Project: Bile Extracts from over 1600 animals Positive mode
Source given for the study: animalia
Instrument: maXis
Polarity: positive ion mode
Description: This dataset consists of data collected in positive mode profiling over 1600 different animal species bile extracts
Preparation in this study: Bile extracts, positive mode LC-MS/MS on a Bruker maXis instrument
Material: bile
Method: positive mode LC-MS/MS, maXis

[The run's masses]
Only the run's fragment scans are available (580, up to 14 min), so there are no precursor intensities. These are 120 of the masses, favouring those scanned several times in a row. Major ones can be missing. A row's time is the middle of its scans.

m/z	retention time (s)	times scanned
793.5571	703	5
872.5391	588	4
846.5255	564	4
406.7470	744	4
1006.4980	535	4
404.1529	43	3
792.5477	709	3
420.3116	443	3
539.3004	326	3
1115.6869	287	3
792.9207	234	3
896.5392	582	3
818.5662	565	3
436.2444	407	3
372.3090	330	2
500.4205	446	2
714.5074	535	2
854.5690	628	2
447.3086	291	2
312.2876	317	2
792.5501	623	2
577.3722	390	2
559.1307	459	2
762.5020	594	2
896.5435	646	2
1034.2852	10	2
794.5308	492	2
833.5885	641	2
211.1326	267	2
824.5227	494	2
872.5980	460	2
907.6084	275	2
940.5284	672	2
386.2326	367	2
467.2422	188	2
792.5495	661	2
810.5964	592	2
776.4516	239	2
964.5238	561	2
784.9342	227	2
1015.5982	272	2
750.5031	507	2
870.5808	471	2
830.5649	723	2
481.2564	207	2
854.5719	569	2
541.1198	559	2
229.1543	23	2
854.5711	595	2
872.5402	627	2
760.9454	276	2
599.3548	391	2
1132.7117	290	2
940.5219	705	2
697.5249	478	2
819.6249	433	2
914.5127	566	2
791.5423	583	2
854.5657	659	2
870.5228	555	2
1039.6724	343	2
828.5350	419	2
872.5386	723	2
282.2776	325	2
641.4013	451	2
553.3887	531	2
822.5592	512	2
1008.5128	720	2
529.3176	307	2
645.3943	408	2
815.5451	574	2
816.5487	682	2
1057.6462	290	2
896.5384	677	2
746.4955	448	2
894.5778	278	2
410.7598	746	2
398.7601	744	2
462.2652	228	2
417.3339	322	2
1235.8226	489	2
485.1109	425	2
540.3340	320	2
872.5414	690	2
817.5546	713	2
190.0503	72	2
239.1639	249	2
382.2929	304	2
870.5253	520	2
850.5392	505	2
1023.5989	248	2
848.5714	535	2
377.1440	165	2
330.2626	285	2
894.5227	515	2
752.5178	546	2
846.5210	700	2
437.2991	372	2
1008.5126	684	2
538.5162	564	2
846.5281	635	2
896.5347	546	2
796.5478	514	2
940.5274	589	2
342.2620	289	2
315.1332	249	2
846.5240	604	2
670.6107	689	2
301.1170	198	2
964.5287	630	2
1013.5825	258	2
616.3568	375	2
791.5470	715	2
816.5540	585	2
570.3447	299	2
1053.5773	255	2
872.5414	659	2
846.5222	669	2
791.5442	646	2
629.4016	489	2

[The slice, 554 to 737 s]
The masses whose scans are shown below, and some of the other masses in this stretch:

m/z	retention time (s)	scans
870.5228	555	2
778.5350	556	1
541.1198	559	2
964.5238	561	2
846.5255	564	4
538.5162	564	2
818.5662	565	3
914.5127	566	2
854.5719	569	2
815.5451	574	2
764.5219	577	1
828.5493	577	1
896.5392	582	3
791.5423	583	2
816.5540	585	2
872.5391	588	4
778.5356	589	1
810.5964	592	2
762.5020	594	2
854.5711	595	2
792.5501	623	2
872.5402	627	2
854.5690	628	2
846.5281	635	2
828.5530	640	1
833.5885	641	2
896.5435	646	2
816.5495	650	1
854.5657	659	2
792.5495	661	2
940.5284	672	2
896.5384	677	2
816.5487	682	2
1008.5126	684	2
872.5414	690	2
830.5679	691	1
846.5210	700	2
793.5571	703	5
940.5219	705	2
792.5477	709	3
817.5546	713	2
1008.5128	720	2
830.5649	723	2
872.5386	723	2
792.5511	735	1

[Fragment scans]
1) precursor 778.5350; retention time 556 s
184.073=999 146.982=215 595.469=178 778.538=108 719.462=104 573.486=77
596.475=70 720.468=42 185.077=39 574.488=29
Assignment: Lipid PC 36:6 (C44H76NO8P, [M+H]+); chains and positions are not fixed.
Annotated peaks:
  573.486 = C37H65O4+
  719.462 = C41H68O8P+ loss of C3H9N
  778.538 = precursor

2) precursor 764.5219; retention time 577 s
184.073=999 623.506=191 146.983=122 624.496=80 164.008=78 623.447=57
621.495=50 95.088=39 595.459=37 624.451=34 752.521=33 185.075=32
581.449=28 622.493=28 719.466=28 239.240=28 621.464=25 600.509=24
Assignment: The ion is C43H75NO8P+. Likely class: Glycerophospholipids.
Annotated peaks:
  146.983 = C4H4O4P+
  623.506 = C41H67O4+ loss of C2H8NO4P

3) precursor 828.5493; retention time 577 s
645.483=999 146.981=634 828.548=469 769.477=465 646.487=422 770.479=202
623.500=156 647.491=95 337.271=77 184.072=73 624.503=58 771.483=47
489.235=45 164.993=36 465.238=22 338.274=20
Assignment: The ion is C46H80NNaO8P+. Likely class: Glycerophospholipids.
Annotated peaks:
  146.981 = C2H5NaO4P+
  489.235 = C25H39NaO6P+
  769.477 = C43H71NaO8P+ loss of C3H9N
  828.548 = precursor

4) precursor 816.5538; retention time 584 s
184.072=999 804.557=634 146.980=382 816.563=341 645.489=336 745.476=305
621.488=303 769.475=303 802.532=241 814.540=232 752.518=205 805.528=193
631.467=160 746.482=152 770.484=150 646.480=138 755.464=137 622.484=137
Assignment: The ion is C45H80NNaO8P+. Likely class: Glycerophospholipids. Another ion of the same compound would help confirm this.
Annotated peaks:
  146.980 = C2H5NaO4P+
  745.476 = C41H71NaO8P+ loss of C4H9N
  802.532 = C44H78NNaO8P+ loss of CH2

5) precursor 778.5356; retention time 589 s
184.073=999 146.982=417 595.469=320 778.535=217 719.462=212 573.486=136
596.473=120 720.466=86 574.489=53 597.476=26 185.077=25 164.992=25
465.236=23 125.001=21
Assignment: Lipid PC 36:6 (C44H76NO8P, [M+H]+); chains and positions are not fixed.
Annotated peaks:
  573.486 = C37H65O4+
  719.462 = C41H68O8P+ loss of C3H9N
  778.535 = precursor

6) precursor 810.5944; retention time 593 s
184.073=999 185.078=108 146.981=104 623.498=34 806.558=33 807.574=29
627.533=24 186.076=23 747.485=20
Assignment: C46H85NO8P+; most likely C46H84NO8P as [M+H]+. No structure assigned. Likely class: Glycerophospholipids.

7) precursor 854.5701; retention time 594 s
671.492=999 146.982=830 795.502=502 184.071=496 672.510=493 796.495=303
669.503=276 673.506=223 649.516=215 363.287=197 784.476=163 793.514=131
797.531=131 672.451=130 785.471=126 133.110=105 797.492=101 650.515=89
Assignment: C48H82NNaO8P+; most likely C48H82NO8P as [M+Na]+. No structure assigned. Likely class: Glycerophospholipids.
Annotated peaks:
  146.982 = C2H5NaO4P+
  793.514 = C46H75NaO7P+ loss of C2H7NO
  796.495 = C45H74NaO8P+•
  797.492 = C44H73NNaO8P+•

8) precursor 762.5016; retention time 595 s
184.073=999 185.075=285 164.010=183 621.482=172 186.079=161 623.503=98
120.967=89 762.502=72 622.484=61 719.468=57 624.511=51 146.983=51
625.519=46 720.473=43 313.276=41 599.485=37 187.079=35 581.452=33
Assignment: Best ion formula, uncertain: C41H74NNaO8P+. Likely class: Glycerophospholipids.
Annotated peaks:
  120.967 = C2H2O4P+
  146.983 = C4H4O4P+
  621.482 = C39H66NaO4+ loss of C2H8NO4P
  762.502 = precursor

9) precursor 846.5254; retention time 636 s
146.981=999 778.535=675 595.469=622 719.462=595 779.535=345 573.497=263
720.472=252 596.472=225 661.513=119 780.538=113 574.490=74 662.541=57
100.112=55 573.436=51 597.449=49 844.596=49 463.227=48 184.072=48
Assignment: Best ion formula, uncertain: C45H78NNaO10P+. Another ion of the same compound would help confirm this.
Annotated peaks:
  100.112 = C6H14N+
  146.981 = C2H5NaO4P+

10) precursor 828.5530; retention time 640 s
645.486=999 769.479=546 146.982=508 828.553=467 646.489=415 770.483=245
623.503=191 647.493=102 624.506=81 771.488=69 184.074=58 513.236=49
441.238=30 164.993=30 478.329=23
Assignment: The ion is C46H80NNaO8P+. Likely class: Glycerophospholipids.
Annotated peaks:
  146.982 = C2H5NaO4P+
  513.236 = C27H39NaO6P+
  769.479 = C43H71NaO8P+ loss of C3H9N
  828.553 = precursor

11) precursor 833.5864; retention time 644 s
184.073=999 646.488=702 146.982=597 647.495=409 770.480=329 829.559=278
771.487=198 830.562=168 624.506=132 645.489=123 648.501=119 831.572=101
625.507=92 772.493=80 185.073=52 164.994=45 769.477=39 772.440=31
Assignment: A weak lead: PC 40:7, C48H82NO8P, [M+H]+. The selected precursor is its M+1 isotope peak.

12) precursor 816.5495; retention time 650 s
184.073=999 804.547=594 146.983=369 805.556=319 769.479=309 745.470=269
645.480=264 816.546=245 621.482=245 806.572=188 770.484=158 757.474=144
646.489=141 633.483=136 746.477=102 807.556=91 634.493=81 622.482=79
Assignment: Best ion formula, uncertain: C47H79NO8P+.
Annotated peaks:
  146.983 = C4H4O4P+
  645.480 = C36H70O7P+ loss of C11H9NO
  745.470 = C42H68NO8P+•
  746.477 = C42H69NO8P+ loss of C5H10
  757.474 = C44H70O8P+ loss of C3H9N
  770.484 = C45H71O8P+•
  816.546 = precursor

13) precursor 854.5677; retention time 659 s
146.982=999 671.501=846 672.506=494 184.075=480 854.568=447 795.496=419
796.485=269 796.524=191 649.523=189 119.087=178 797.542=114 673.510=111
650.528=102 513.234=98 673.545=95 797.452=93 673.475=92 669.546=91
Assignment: C48H82NNaO8P+; most likely C48H82NO8P as [M+Na]+. No structure assigned. Likely class: Glycerophospholipids.
Annotated peaks:
  146.982 = C2H5NaO4P+
  513.234 = C27H39NaO6P+
  795.496 = C45H73NaO8P+ loss of C3H9N
  796.485 = C44H72NNaO8P+ loss of C4H10
  854.568 = precursor

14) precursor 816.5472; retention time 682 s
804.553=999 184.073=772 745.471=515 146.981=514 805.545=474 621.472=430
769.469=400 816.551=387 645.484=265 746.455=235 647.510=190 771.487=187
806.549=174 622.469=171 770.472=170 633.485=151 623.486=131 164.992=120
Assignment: Best ion formula, uncertain: C47H79NO8P+.

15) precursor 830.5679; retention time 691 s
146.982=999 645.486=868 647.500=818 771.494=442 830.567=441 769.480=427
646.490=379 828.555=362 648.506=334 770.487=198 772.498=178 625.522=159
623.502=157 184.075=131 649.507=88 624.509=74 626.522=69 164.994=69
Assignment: Lipid PC 38:5 (C46H82NO8P, [M+Na]+); chains and positions are not fixed.
Annotated peaks:
  146.982 = C2H5NaO4P+
  771.494 = C43H73NaO8P+ loss of C3H9N
  830.567 = precursor

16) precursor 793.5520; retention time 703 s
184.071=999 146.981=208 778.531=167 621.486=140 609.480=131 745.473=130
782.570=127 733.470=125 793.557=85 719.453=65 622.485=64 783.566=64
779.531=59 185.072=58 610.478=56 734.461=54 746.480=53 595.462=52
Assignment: Best ion formula, uncertain: C45H79NO8P+.

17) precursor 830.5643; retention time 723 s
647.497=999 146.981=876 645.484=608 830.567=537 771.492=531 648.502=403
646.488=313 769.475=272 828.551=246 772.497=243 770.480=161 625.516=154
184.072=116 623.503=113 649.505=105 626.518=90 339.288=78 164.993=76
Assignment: Lipid PC 38:5 (C46H82NO8P, [M+Na]+); chains and positions are not fixed.
Annotated peaks:
  146.981 = C2H5NaO4P+
  164.993 = C2H7NaO5P+
  771.492 = C43H73NaO8P+ loss of C3H9N
  830.567 = precursor

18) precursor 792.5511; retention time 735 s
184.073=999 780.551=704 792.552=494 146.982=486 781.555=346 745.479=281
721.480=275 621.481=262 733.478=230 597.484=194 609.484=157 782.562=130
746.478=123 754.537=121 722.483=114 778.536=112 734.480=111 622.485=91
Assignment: Best ion formula, uncertain: C45H79NO8P+.
Annotated peaks:
  621.481 = C34H70O7P+ loss of C11H9NO
  721.480 = C41H70O8P+ loss of C4H9N
  733.478 = C42H70O8P+ loss of C3H9N
  754.537 = C42H77NO8P+ loss of C3H2
  778.536 = C44H77NO8P+ loss of CH2
  792.552 = precursor

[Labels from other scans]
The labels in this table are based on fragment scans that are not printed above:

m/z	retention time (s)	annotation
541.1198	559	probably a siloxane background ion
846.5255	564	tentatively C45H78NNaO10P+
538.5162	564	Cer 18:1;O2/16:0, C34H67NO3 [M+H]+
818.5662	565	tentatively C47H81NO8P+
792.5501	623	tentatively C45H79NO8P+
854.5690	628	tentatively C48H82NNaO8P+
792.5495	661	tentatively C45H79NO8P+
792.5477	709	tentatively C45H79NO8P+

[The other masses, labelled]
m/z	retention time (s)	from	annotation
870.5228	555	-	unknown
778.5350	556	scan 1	PC 36:6, C44H76NO8P [M+H]+
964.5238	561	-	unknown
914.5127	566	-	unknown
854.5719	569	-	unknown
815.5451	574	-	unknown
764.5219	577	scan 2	C43H75NO8P+
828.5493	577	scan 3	C46H80NNaO8P+
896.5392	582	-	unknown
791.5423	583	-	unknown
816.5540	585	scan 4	probably C45H80NNaO8P+
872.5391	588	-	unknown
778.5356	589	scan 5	PC 36:6, C44H76NO8P [M+H]+
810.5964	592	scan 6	probably C46H84NO8P [M+H]+
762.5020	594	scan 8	tentatively C41H74NNaO8P+
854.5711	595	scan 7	probably C48H82NO8P [M+Na]+
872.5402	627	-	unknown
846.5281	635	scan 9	tentatively C45H78NNaO10P+
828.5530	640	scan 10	C46H80NNaO8P+
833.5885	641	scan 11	perhaps an isotope peak of C48H83NO8P+
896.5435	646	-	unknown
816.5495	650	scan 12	tentatively C47H79NO8P+
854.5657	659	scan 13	probably C48H82NO8P [M+Na]+
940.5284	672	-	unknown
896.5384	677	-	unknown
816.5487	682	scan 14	tentatively C47H79NO8P+
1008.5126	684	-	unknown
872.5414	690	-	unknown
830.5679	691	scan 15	PC 38:5, C46H82NO8P [M+Na]+
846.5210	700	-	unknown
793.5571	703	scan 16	perhaps an isotope peak of C45H79NO8P+
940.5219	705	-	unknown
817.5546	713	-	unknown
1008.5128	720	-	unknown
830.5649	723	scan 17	PC 38:5, C46H82NO8P [M+Na]+
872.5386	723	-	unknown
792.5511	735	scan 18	tentatively C45H79NO8P+